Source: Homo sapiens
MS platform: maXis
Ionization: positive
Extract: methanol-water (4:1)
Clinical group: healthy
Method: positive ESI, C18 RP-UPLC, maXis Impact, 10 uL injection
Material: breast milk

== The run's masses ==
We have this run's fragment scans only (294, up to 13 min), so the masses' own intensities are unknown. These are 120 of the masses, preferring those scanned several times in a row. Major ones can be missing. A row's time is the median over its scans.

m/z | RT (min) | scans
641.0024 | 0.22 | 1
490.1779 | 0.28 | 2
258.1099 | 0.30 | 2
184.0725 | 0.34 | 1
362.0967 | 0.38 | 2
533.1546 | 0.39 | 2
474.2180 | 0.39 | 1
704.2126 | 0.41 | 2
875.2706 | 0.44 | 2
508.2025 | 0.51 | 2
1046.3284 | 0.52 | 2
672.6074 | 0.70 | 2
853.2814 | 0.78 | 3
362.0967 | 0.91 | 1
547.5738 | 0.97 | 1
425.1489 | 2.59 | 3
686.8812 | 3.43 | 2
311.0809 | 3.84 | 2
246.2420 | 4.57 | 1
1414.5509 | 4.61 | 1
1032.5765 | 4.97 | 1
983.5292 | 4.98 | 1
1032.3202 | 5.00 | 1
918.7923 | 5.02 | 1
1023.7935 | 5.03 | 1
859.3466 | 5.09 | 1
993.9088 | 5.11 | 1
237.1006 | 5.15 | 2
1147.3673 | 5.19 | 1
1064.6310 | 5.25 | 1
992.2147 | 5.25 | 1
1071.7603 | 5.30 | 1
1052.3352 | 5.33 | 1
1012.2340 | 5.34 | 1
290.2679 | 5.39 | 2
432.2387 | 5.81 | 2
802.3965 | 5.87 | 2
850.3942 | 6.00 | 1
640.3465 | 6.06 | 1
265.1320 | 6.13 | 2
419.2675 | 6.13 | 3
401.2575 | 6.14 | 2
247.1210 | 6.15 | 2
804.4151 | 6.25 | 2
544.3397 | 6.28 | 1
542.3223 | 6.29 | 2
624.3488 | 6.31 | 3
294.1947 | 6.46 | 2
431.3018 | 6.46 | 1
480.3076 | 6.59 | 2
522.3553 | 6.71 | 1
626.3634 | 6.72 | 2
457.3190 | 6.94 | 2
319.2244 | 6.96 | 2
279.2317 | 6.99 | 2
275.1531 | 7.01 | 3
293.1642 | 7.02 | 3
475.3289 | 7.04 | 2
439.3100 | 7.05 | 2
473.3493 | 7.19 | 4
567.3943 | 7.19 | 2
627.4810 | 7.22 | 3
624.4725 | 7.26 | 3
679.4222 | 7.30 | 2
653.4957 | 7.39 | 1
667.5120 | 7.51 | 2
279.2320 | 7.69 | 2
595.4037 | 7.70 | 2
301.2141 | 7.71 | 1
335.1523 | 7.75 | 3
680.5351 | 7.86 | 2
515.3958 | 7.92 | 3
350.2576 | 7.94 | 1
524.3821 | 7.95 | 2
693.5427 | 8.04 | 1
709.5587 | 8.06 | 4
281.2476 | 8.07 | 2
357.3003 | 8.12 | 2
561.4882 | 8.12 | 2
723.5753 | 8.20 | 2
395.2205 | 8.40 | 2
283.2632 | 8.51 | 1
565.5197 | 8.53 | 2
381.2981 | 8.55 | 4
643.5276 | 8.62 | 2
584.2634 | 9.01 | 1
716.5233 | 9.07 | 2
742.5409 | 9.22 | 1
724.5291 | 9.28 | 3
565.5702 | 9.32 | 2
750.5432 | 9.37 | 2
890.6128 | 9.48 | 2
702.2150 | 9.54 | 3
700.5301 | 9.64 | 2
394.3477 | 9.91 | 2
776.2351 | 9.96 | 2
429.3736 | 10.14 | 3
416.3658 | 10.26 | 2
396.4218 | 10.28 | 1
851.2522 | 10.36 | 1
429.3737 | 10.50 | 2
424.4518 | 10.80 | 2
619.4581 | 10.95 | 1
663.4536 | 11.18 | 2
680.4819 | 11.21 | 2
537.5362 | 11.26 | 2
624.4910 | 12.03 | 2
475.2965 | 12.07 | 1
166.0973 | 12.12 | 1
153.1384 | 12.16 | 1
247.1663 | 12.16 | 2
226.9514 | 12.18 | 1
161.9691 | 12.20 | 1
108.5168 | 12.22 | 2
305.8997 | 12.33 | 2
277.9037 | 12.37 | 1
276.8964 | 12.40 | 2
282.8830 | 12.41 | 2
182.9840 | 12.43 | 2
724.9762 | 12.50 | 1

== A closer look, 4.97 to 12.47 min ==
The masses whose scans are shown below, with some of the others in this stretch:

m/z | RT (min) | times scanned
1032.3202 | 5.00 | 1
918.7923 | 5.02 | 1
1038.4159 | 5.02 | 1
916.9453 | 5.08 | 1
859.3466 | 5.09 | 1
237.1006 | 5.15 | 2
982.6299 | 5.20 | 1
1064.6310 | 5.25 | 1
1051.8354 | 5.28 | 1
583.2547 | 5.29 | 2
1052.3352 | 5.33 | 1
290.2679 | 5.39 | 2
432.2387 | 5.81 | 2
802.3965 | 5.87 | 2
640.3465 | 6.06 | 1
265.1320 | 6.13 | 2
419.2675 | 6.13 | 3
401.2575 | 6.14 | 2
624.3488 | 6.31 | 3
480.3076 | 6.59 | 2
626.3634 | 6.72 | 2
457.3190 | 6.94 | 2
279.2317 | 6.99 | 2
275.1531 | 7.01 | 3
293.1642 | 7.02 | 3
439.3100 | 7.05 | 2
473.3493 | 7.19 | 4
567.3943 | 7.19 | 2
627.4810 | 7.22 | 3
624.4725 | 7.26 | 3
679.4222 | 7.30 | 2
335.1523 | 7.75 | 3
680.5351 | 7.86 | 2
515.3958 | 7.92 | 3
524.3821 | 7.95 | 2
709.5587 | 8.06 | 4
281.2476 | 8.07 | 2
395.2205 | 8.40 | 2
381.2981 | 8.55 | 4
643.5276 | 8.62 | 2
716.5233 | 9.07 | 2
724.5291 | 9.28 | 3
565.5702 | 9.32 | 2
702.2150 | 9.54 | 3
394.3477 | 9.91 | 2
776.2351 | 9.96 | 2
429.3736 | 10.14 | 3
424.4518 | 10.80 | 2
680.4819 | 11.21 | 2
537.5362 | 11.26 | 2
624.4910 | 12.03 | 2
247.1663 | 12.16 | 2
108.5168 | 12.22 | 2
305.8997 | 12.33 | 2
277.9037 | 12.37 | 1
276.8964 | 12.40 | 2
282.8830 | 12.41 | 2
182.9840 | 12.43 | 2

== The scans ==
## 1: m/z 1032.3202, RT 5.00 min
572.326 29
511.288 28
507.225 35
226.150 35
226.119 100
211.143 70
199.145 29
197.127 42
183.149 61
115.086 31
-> Fragments with one fitting formula: 115.086 C5H11N2O+. No formula scored well. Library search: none.

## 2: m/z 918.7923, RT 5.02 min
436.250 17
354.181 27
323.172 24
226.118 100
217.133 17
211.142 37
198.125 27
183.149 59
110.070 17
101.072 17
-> Fragments with one fitting formula: 101.072 C4H9N2O+. No formula scored well. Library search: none.

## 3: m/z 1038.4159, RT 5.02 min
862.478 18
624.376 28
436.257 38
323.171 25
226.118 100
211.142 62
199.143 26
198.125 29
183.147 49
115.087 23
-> Fragments with one fitting formula: 115.087 C5H11N2O+. No formula scored well. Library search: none.

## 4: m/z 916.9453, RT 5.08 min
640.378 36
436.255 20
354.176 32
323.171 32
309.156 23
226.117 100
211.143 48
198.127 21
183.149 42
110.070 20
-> No formula scored well. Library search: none.

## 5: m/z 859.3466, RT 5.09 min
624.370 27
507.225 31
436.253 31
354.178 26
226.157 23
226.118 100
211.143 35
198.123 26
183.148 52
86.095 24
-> No formula scored well. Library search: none.

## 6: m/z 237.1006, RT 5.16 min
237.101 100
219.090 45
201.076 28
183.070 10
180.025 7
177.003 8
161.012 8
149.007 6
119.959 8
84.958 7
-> Precursor loses H2O to 219.090, 3 H2O to 183.070. No formula scored well. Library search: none.

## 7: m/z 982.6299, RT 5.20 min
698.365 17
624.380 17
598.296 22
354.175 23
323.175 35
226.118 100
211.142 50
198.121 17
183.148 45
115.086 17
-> Fragments with one fitting formula: 115.086 C5H11N2O+. No formula scored well. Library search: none.

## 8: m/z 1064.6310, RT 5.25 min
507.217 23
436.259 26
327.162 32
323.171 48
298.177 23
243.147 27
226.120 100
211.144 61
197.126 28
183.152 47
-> No formula scored well. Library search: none.

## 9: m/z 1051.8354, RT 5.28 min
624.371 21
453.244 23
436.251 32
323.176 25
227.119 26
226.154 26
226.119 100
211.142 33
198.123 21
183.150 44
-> No formula scored well. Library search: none.

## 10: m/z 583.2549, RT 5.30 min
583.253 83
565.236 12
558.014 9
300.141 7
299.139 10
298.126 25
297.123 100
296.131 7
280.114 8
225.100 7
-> Likely formula C33H34N4O6 ([M+H]+, ion C33H35N4O6+).
Fragment ions:
- m/z 297.123 C17H17N2O3+
- m/z 299.139 C17H19N2O3+
- m/z 583.253 C33H35N4O6+ precursor
Ranked candidates for C33H34N4O6 [M+H]+:
- C=CC1=C(C)C(=O)NC1=Cc1[nH]c(Cc2[nH]c3c(c2CCC(=O)O)C(C)C2=C(C=C)C(=O)NC2=C3)c(CCC(=O)O)c1C (23%)
- COc1cn2c(c(Cc3c4n(cc(OC)c3=O)-c3c(ccnc3CC(C)C)C4O)c1=O)C(=O)c1ccnc(CC(C)C)c1-2 (in silico) (5%)
- not listed (72%)

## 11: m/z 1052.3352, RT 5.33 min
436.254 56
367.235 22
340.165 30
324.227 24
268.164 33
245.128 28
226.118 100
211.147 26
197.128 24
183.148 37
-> No formula scored well. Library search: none.

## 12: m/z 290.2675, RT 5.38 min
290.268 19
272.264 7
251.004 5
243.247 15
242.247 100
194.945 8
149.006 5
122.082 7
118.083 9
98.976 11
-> Tentative composition C16H36NO3+. A better scan would help confirm this.
Fragment ions:
- m/z 122.082 C4H12NO3+
- m/z 242.247 C15H32NO+ loss of CH4O2
- m/z 290.268 C16H36NO3+ precursor

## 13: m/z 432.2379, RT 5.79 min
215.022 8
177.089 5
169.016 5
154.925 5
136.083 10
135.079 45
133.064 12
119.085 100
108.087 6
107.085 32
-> Ion formula C24H34NO6+; adduct and structure open. A better scan would help confirm this.
Fragment ions:
- m/z 107.085 C8H11+
- m/z 119.085 C9H11+
- m/z 133.064 C9H9O+

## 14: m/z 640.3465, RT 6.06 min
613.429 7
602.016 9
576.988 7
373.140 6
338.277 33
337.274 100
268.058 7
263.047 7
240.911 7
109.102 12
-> Tentative composition C29H55NO12P+. Likely class: Glycerophospholipids.
Fragment ions:
- m/z 263.047 C13H12O4P+
- m/z 268.058 C8H15NO7P+
- m/z 337.274 C21H37O3+

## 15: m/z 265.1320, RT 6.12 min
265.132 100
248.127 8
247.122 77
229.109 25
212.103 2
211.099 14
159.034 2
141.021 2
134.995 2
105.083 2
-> Tentative composition C17H17N2O+. A better scan would help confirm this.
Fragment ions:
- m/z 211.099 C14H13NO+•
- m/z 247.122 C17H15N2+ loss of H2O
- m/z 265.132 C17H17N2O+ precursor

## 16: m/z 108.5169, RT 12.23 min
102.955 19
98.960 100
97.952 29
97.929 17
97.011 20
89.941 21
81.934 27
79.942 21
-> Reads as inorganic or metal-containing ion. A better scan would help confirm this.

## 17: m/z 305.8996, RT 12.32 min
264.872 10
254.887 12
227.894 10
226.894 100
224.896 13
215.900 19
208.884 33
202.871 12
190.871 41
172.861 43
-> Reads as inorganic or metal-containing ion.

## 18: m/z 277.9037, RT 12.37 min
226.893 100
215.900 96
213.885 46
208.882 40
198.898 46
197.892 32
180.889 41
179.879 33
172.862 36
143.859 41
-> Reads as inorganic or metal-containing ion.

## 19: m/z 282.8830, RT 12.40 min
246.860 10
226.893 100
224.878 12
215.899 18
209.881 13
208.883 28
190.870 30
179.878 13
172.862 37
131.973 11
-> Reads as inorganic or metal-containing ion.

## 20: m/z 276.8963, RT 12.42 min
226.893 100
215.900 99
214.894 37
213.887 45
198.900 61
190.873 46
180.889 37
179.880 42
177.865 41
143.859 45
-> Reads as inorganic or metal-containing ion.

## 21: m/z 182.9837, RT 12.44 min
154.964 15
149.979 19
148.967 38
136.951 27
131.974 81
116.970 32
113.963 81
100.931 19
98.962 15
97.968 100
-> Reads as inorganic or metal-containing ion.

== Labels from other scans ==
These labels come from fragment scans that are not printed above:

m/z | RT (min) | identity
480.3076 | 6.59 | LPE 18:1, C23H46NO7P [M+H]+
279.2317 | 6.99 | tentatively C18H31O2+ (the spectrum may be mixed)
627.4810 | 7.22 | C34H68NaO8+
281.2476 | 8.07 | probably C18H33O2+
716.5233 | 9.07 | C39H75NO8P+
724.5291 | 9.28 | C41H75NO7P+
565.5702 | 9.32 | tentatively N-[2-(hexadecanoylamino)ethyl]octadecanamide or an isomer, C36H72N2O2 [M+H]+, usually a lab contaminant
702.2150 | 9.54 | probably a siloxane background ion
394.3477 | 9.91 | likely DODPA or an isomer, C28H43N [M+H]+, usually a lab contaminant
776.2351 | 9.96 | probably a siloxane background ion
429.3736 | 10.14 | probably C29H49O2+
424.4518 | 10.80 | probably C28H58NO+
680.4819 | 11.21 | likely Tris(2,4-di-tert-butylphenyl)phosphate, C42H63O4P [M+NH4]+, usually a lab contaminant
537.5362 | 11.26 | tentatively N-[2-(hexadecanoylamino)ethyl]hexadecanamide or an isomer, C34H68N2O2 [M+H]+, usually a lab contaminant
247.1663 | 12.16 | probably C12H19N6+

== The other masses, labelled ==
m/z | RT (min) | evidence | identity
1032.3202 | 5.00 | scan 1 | unlabelled
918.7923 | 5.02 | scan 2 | unlabelled
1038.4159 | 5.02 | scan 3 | unlabelled
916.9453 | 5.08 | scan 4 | unlabelled
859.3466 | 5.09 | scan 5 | unlabelled
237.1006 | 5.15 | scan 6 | unlabelled
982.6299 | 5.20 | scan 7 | unlabelled
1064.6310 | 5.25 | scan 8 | unlabelled
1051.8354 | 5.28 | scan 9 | unlabelled
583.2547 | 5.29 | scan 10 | probably C33H34N4O6 [M+H]+
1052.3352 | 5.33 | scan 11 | unlabelled
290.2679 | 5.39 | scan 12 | tentatively C16H36NO3+
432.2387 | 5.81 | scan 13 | probably C24H34NO6+
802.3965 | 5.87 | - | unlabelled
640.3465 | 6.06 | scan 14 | tentatively C29H55NO12P+
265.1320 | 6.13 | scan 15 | tentatively C17H17N2O+
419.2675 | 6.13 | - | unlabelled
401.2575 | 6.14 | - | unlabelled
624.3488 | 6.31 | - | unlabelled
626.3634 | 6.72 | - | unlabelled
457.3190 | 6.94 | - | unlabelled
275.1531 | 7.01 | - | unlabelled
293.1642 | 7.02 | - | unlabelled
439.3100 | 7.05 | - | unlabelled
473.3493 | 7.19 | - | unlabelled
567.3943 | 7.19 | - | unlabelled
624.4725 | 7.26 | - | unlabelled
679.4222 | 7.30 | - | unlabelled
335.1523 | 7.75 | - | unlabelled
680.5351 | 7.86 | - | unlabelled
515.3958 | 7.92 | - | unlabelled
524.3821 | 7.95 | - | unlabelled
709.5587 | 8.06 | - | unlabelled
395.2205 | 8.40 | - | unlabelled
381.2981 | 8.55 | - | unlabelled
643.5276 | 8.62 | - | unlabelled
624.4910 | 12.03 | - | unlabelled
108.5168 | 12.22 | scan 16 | probably an inorganic or metal-containing ion
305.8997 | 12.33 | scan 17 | probably an inorganic or metal-containing ion
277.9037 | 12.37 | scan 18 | probably an inorganic or metal-containing ion
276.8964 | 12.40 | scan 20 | probably an inorganic or metal-containing ion
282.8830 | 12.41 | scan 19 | probably an inorganic or metal-containing ion
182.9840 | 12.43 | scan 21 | probably an inorganic or metal-containing ion